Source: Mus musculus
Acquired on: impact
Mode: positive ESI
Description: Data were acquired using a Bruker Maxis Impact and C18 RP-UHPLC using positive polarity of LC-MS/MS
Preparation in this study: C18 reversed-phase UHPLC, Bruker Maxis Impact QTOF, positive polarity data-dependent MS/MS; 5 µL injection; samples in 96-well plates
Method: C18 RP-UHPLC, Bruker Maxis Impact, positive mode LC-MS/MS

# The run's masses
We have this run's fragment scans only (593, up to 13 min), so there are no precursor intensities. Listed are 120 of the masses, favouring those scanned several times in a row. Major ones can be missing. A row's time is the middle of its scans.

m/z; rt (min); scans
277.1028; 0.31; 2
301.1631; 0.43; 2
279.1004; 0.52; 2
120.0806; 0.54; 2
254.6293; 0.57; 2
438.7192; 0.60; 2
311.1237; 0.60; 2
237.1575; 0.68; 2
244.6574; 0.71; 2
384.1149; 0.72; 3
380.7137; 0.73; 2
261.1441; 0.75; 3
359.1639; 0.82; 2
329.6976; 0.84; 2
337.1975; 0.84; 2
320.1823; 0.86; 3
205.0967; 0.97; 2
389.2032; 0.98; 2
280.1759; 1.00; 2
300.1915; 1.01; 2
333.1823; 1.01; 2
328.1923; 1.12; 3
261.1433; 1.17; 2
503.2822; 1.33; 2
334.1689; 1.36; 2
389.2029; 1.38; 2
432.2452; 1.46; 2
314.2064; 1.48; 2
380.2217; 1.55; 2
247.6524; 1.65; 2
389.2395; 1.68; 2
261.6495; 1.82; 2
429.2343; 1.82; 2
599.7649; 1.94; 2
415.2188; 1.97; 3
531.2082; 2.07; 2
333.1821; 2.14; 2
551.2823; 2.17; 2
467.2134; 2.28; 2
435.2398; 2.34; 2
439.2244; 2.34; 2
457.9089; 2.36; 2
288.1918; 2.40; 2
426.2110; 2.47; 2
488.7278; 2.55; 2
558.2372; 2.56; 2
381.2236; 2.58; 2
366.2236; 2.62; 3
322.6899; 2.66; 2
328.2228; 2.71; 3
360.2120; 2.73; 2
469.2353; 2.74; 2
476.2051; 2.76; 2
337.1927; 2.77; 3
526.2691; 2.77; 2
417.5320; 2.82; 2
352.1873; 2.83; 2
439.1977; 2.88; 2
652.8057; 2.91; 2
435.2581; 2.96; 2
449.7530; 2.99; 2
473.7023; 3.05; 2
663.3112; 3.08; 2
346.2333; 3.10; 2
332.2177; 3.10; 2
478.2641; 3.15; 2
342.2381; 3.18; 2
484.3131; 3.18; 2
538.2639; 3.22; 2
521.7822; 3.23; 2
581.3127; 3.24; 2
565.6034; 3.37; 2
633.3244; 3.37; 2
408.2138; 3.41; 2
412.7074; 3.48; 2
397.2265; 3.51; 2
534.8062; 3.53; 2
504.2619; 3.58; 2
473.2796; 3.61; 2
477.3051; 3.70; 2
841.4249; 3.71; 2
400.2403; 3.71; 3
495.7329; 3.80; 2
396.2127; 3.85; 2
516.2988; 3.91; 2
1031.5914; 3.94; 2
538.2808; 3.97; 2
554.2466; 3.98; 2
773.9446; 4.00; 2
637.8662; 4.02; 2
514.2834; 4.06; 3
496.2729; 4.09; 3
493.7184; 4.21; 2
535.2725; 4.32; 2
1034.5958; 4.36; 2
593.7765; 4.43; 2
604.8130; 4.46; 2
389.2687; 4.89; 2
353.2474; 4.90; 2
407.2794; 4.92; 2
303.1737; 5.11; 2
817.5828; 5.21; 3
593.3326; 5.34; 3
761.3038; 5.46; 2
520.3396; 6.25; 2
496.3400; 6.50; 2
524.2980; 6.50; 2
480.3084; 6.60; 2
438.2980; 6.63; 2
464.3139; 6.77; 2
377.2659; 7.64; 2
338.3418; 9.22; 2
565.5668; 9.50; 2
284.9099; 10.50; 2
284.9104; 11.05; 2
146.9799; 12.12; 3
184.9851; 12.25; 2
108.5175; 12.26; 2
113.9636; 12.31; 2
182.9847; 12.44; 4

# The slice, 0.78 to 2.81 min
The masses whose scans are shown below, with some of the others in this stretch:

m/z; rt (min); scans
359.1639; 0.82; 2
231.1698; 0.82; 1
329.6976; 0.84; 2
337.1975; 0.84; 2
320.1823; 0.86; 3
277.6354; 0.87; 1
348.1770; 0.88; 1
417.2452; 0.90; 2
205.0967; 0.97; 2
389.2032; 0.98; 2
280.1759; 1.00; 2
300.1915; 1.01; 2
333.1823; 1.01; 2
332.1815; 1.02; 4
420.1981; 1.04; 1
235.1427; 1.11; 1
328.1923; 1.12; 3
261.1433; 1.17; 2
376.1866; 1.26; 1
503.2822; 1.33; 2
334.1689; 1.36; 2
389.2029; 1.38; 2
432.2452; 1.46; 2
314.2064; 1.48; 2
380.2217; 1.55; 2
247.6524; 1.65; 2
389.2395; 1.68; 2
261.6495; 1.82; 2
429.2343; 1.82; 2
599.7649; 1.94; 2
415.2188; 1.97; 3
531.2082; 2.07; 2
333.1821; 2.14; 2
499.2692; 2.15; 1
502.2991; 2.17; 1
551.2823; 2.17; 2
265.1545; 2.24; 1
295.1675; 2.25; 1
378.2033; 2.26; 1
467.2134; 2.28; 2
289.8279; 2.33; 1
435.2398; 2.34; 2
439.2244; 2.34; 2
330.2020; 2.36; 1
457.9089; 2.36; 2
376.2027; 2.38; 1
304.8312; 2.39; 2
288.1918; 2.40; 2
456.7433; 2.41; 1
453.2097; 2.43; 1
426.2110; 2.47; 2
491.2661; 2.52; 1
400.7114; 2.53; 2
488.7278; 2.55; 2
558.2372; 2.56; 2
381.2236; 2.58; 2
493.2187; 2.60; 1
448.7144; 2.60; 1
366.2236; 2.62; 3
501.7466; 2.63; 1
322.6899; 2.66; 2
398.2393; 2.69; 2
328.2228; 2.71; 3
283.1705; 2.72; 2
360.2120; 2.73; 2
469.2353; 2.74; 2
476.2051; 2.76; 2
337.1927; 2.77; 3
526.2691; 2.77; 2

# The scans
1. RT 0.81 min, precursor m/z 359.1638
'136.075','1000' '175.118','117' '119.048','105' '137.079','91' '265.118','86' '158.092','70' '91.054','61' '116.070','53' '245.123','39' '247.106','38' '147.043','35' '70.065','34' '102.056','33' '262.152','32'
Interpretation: Low-mass fragments fit 158.092 C6H12N3O2+, 136.075 C8H10NO+, 116.070 C5H10NO2+, 91.054 C7H7+. Possible markers: 136.075 (tyrosine immonium).

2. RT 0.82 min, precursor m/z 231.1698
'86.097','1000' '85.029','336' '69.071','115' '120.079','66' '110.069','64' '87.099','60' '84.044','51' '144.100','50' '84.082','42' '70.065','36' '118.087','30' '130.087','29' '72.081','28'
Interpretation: [M+H]+ of C11H22N2O3; a weak lead is ValylIsoleucine, CCC(C)C(NC(=O)C(N)C(C)C)C(=O)O or something close to it. Estimated probability 0.62. Class: Carboxylic acids and derivatives.
Assigned peaks: 84.044 C4H6NO+; 85.029 C4H5O2+; 86.097 C5H12N+

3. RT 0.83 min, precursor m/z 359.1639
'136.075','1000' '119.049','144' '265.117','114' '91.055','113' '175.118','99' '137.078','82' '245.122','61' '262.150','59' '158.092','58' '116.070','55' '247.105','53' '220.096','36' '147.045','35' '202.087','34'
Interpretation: Low-mass fragments fit 158.092 C6H12N3O2+, 136.075 C8H10NO+, 116.070 C5H10NO2+. Possible markers: 136.075 (tyrosine immonium).

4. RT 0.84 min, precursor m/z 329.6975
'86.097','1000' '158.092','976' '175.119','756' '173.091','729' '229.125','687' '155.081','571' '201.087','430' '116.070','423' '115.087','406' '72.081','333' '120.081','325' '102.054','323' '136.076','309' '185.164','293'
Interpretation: Low-mass fragments fit 116.070 C5H10NO2+, 86.097 C5H12N+, 72.081 C4H10N+. Possible markers: 86.097 (leucine or isoleucine immonium).

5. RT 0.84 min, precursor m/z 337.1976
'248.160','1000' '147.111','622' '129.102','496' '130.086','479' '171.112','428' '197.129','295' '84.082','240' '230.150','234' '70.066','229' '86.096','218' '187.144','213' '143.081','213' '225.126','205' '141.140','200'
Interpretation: Low-mass fragments fit 171.112 C8H15N2O2+, 143.081 C6H11N2O2+, 130.086 C6H12NO2+, 86.096 C5H12N+. Possible markers: 86.096 (leucine or isoleucine immonium).

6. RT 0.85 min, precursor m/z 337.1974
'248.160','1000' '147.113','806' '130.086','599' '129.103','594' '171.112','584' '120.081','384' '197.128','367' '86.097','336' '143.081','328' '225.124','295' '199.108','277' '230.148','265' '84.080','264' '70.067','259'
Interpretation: Low-mass fragments fit 171.112 C8H15N2O2+, 147.113 C6H15N2O2+, 143.081 C6H11N2O2+, 86.097 C5H12N+, 84.080 C5H10N+. Possible markers: 86.097 (leucine or isoleucine immonium), 84.080 (lysine or pipecolate immonium).

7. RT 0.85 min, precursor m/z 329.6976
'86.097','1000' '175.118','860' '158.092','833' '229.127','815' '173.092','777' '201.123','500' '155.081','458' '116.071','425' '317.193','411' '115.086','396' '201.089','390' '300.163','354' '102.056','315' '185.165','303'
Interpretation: Low-mass fragments fit 115.086 C5H11N2O+, 86.097 C5H12N+. Possible markers: 86.097 (leucine or isoleucine immonium).

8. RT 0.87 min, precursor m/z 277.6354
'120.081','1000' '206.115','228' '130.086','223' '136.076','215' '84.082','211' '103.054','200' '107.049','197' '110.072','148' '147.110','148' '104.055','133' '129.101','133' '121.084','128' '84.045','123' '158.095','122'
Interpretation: No confident match or formula.

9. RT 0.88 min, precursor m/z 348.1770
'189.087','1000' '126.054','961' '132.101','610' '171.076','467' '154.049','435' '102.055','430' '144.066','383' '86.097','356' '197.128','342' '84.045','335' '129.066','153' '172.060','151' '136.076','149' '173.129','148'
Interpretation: C14H26N3O7+; most likely C14H25N3O7 as [M+H]+. No structure assigned. Estimated probability 0.99.
Assigned peaks: 84.045 C4H6NO+; 86.097 C5H12N+; 102.055 C4H8NO2+; 126.054 C6H8NO2+; 129.066 C5H9N2O2+; 132.101 C6H14NO2+; 136.076 C8H10NO+; 144.066 C6H10NO3+; 154.049 C7H8NO3+; 171.076 C7H11N2O3+; 172.060 C7H10NO4+; 173.129 C8H17N2O2+; 189.087 C7H13N2O4+; 197.128 C10H17N2O2+
Possible structures for C14H25N3O7 [M+H]+ (probability): Ser-Glu-Leu, CC(C)CC(NC(=O)C(CCC(=O)O)NC(=O)C(N)CO)C(=O)O (0.12); Ser-Glu-Ile, CCC(C)C(NC(=O)C(CCC(=O)O)NC(=O)C(N)CO)C(=O)O (0.10); other (0.78)

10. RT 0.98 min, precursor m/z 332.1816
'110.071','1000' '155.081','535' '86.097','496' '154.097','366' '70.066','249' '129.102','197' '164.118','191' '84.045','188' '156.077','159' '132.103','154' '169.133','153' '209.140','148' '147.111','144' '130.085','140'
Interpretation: C14H26N3O6+; most likely C14H25N3O6 as [M+H]+. No structure assigned. Estimated probability 0.87.
Assigned peaks: 84.045 C4H6NO+; 110.071 C5H8N3+; 132.103 C6H14NO2+; 154.097 C7H12N3O+; 155.081 C7H11N2O2+; 156.077 C6H10N3O2+; 164.118 C9H14N3+; 169.133 C9H17N2O+; 209.140 C12H19NO2+•

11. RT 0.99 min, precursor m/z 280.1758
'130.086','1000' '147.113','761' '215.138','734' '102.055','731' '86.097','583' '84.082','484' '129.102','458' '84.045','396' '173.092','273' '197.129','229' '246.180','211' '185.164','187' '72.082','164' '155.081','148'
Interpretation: Low-mass fragments fit 155.081 C7H11N2O2+, 147.113 C6H15N2O2+, 130.086 C6H12NO2+, 102.055 C4H8NO2+, 86.097 C5H12N+. Possible markers: 86.097 (leucine or isoleucine immonium).

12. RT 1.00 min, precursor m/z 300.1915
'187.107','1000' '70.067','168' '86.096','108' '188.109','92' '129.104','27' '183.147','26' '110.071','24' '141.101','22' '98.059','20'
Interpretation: C14H26N3O4+; most likely C14H25N3O4 as [M+H]+. No structure assigned. Estimated probability 0.98.
Assigned peaks: 86.096 C5H12N+; 187.107 C8H15N2O3+
Possible structures for C14H25N3O4 [M+H]+ (probability): Ile-Pro-Ala, CCC(C)C(N)C(=O)N1CCCC1C(=O)NC(C)C(=O)O (0.16); Leu-Pro-Ala, CC(C)CC(N)C(=O)N1CCCC1C(=O)NC(C)C(=O)O (0.11); other (0.73)

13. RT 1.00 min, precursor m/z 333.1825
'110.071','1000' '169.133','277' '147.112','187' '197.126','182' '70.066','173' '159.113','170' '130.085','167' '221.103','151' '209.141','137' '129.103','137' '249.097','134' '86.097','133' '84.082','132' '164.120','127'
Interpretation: Low-mass fragments fit 159.113 C7H15N2O2+, 147.112 C6H15N2O2+, 110.071 C5H8N3+, 86.097 C5H12N+. Possible markers: 110.071 (histidine immonium).

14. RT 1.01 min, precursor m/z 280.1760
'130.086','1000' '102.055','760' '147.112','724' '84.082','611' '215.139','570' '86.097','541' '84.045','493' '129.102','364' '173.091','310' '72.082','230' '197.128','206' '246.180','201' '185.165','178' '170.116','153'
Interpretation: Low-mass fragments fit 147.112 C6H15N2O2+, 130.086 C6H12NO2+, 102.055 C4H8NO2+.

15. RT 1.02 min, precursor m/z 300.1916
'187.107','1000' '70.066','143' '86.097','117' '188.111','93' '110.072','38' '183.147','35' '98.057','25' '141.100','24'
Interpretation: C14H26N3O4+; most likely C14H25N3O4 as [M+H]+. No structure assigned. Estimated probability 0.98.
Assigned peaks: 86.097 C5H12N+; 187.107 C8H15N2O3+
Possible structures for C14H25N3O4 [M+H]+ (probability): Ile-Pro-Ala, CCC(C)C(N)C(=O)N1CCCC1C(=O)NC(C)C(=O)O (0.16); Leu-Pro-Ala, CC(C)CC(N)C(=O)N1CCCC1C(=O)NC(C)C(=O)O (0.11); other (0.73)

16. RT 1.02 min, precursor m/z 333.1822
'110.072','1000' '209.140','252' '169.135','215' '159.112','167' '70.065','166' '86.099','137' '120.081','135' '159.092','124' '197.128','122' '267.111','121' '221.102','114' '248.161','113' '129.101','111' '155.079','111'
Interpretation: Low-mass fragments fit 159.092 C10H11N2+, 70.065 C4H8N+. Possible markers: 70.065 (proline immonium).

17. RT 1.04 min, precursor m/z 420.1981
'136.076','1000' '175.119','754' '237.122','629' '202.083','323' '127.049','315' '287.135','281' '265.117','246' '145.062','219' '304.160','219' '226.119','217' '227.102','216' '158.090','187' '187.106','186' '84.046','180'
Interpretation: No annotation.

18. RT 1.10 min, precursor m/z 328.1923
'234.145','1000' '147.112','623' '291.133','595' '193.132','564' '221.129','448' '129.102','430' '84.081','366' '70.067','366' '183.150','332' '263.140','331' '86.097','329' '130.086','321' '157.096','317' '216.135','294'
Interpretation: Low-mass fragments fit 130.086 C6H12NO2+.

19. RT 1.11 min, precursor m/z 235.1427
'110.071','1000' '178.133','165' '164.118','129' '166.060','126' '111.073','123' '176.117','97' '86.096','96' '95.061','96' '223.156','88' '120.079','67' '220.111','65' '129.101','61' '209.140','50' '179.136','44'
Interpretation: Low-mass fragments fit 95.061 C5H7N2+, 86.096 C5H12N+.

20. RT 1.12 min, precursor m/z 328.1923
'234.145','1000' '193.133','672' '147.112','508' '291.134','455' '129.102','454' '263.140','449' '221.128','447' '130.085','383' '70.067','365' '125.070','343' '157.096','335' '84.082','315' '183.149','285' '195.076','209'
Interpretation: Low-mass fragments fit 125.070 C6H9N2O+.

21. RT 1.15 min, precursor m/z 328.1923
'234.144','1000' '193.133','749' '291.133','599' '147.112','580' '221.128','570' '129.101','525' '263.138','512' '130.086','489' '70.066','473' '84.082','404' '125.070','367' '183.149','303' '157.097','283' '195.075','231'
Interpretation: Low-mass fragments fit 130.086 C6H12NO2+, 125.070 C6H9N2O+.

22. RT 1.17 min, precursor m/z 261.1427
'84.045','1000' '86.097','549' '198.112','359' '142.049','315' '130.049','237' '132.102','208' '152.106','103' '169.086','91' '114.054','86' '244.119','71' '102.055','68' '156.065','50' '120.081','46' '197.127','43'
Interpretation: Low-mass fragments fit 169.086 C9H13O3+, 152.106 C9H14NO+, 142.049 C6H8NO3+, 132.102 C6H14NO2+, 130.049 C5H8NO3+, 114.054 C5H8NO2+, 102.055 C4H8NO2+.

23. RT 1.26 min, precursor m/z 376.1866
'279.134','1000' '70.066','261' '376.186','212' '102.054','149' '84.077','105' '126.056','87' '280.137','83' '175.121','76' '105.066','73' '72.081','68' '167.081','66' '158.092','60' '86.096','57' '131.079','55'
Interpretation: C19H26N3O5+; most likely C19H25N3O5 as [M+H]+. No structure assigned. Estimated probability 0.76.
Assigned peaks: 72.081 C4H10N+; 86.096 C5H12N+; 102.054 C4H8NO2+; 105.066 C3H9N2O2+; 158.092 C6H12N3O2+; 167.081 C8H11N2O2+; 279.134 C14H19N2O4+; 376.186 C19H26N3O5+ precursor
Possible structures for C19H25N3O5 [M+H]+ (probability): Pro-Pro-Tyr, O=C(O)C(Cc1ccc(O)cc1)NC(=O)C1CCCN1C(=O)C1CCCN1 (0.28); O=C(O)C(Cc1ccccc1O)NC(=O)C1CCCN1C(=O)C1CCCN1 (in silico) (0.04); O=C(O)C(Cc1cccc(O)c1)NC(=O)C1CCCN1C(=O)C1CCCN1 (in silico) (0.04); other (0.64)

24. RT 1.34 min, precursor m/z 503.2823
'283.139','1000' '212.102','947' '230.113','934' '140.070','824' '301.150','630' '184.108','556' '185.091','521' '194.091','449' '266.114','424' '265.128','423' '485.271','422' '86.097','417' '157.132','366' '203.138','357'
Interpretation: C21H39N6O8+; most likely C21H38N6O8 as [M+H]+. No structure assigned. Estimated probability 0.87. Class: Carboxylic acids and derivatives.
Assigned peaks: 86.097 C5H12N+; 140.070 C7H10NO2+; 157.132 C8H17N2O+; 184.108 C8H14N3O2+; 185.091 C8H13N2O3+; 194.091 C9H12N3O2+; 203.138 C9H19N2O3+; 212.102 C9H14N3O3+; 230.113 C9H16N3O4+; 266.114 C14H18O5+•; 301.150 C12H21N4O5+; 485.271 C21H37N6O7+
Possible structures for C21H38N6O8 [M+H]+ (probability): CC(C)CC(NC(=O)C(C)NC(=O)C(NC(=O)C(N)CCC(N)=O)C(C)O)C(=O)NC(C)C(=O)O (in silico) (0.13); other (0.87)

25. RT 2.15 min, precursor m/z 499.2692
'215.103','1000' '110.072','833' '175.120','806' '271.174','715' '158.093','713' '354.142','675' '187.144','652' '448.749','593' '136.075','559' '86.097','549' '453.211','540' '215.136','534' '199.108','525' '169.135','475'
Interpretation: Low-mass fragments fit 86.097 C5H12N+. Possible markers: 86.097 (leucine or isoleucine immonium).

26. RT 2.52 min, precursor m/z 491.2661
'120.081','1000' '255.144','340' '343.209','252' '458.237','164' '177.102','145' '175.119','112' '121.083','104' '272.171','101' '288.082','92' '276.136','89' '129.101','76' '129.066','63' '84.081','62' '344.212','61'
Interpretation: Low-mass fragments fit 129.066 C5H9N2O2+, 84.081 C5H10N+.

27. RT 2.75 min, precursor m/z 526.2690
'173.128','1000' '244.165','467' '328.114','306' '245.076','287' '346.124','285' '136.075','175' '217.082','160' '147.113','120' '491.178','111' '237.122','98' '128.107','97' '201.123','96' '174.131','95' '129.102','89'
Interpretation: Low-mass fragments fit 173.128 C8H17N2O2+, 147.113 C6H15N2O2+, 136.075 C8H10NO+, 128.107 C7H14NO+. Possible markers: 136.075 (tyrosine immonium).

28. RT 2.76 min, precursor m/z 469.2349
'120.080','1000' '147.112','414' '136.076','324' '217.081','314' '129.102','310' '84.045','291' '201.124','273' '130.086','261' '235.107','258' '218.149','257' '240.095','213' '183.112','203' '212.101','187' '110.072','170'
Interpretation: Low-mass fragments fit 136.076 C8H10NO+, 130.086 C6H12NO2+. Possible markers: 136.076 (tyrosine immonium).

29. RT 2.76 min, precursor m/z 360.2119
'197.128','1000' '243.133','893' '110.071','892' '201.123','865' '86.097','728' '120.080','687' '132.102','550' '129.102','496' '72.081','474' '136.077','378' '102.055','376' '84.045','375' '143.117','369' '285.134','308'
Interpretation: C16H30N3O6+; most likely C16H29N3O6 as [M+H]+. No structure assigned. Estimated probability 0.95.
Assigned peaks: 72.081 C4H10N+; 86.097 C5H12N+; 102.055 C4H8NO2+; 110.071 C5H8N3+; 132.102 C6H14NO2+; 143.117 C7H15N2O+; 197.128 C10H17N2O2+; 201.123 C9H17N2O3+; 243.133 C11H19N2O4+
Possible structures for C16H29N3O6 [M+H]+ (probability): Val-Glu-Leu, CC(C)CC(NC(=O)C(CCC(=O)O)NC(=O)C(N)C(C)C)C(=O)O (0.11); Glu-Leu-Val, CC(C)CC(NC(=O)C(N)CCC(=O)O)C(=O)NC(C(=O)O)C(C)C (0.06); Val-Glu-Ile, CCC(C)C(NC(=O)C(CCC(=O)O)NC(=O)C(N)C(C)C)C(=O)O (0.06); Glu-Val-Leu, CC(C)CC(NC(=O)C(NC(=O)C(N)CCC(=O)O)C(C)C)C(=O)O (0.04); Glu-Ile-Val, CCC(C)C(NC(=O)C(N)CCC(=O)O)C(=O)NC(C(=O)O)C(C)C (0.03); other (0.70)

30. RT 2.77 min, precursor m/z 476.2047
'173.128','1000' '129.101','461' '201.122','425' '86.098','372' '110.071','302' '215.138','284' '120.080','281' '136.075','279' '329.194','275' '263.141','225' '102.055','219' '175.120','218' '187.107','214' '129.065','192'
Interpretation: Low-mass fragments fit 173.128 C8H17N2O2+, 110.071 C5H8N3+, 102.055 C4H8NO2+. Possible markers: 110.071 (histidine immonium).

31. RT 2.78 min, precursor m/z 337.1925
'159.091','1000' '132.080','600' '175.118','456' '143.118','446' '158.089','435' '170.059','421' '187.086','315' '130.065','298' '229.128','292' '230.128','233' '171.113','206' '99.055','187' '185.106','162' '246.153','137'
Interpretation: Low-mass fragments fit 171.113 C8H15N2O2+, 159.091 C10H11N2+, 143.118 C7H15N2O+, 132.080 C9H10N+, 130.065 C9H8N+, 99.055 C4H7N2O+. Possible markers: 159.091 (tryptophan immonium), 130.065 (indole methylene).

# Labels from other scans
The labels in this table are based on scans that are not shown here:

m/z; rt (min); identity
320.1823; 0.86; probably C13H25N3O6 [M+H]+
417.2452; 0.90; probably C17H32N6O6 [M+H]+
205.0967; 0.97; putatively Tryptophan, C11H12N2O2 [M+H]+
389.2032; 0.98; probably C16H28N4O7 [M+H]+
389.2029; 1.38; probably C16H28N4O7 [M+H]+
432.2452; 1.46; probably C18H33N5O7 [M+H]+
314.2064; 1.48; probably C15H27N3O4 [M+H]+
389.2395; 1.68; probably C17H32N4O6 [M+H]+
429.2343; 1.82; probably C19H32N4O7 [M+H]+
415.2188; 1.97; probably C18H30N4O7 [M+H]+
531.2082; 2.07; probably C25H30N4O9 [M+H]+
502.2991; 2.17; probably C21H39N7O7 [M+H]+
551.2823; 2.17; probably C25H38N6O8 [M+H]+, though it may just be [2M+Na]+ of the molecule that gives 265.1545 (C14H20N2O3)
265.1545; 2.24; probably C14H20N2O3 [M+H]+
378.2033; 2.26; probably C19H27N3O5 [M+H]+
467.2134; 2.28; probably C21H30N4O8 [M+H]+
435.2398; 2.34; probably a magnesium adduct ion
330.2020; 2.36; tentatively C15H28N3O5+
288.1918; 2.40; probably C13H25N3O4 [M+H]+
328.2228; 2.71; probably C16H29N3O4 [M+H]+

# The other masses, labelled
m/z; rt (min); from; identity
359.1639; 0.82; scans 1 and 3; not assigned
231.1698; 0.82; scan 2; tentatively ValylIsoleucine or an isomer, C11H22N2O3 [M+H]+
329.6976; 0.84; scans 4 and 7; not assigned
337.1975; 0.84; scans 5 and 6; not assigned
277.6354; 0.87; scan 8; not assigned
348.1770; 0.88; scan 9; probably C14H25N3O7 [M+H]+
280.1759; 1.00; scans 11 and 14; not assigned
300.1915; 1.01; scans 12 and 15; probably C14H25N3O4 [M+H]+
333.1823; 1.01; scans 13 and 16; not assigned
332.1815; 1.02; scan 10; probably C14H25N3O6 [M+H]+
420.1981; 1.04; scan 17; not assigned
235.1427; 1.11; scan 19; not assigned
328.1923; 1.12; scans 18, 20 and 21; not assigned
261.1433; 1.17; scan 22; not assigned
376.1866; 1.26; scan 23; probably C19H25N3O5 [M+H]+
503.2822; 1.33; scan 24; probably C21H38N6O8 [M+H]+
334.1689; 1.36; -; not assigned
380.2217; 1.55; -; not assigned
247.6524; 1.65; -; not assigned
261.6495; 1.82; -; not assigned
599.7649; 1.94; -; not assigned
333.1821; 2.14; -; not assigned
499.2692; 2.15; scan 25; not assigned
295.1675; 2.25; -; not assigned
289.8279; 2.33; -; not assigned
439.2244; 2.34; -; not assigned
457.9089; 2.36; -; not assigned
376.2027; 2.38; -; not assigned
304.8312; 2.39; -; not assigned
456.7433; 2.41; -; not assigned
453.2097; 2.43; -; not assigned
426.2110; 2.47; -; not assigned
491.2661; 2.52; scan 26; not assigned
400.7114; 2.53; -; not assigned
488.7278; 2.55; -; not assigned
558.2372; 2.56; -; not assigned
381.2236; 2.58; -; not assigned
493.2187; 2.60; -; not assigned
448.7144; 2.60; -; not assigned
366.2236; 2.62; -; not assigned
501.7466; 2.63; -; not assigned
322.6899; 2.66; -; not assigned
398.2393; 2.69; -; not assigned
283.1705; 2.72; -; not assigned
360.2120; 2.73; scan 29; probably C16H29N3O6 [M+H]+
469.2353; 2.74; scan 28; not assigned
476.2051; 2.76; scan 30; not assigned
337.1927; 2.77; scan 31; not assigned
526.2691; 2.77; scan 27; not assigned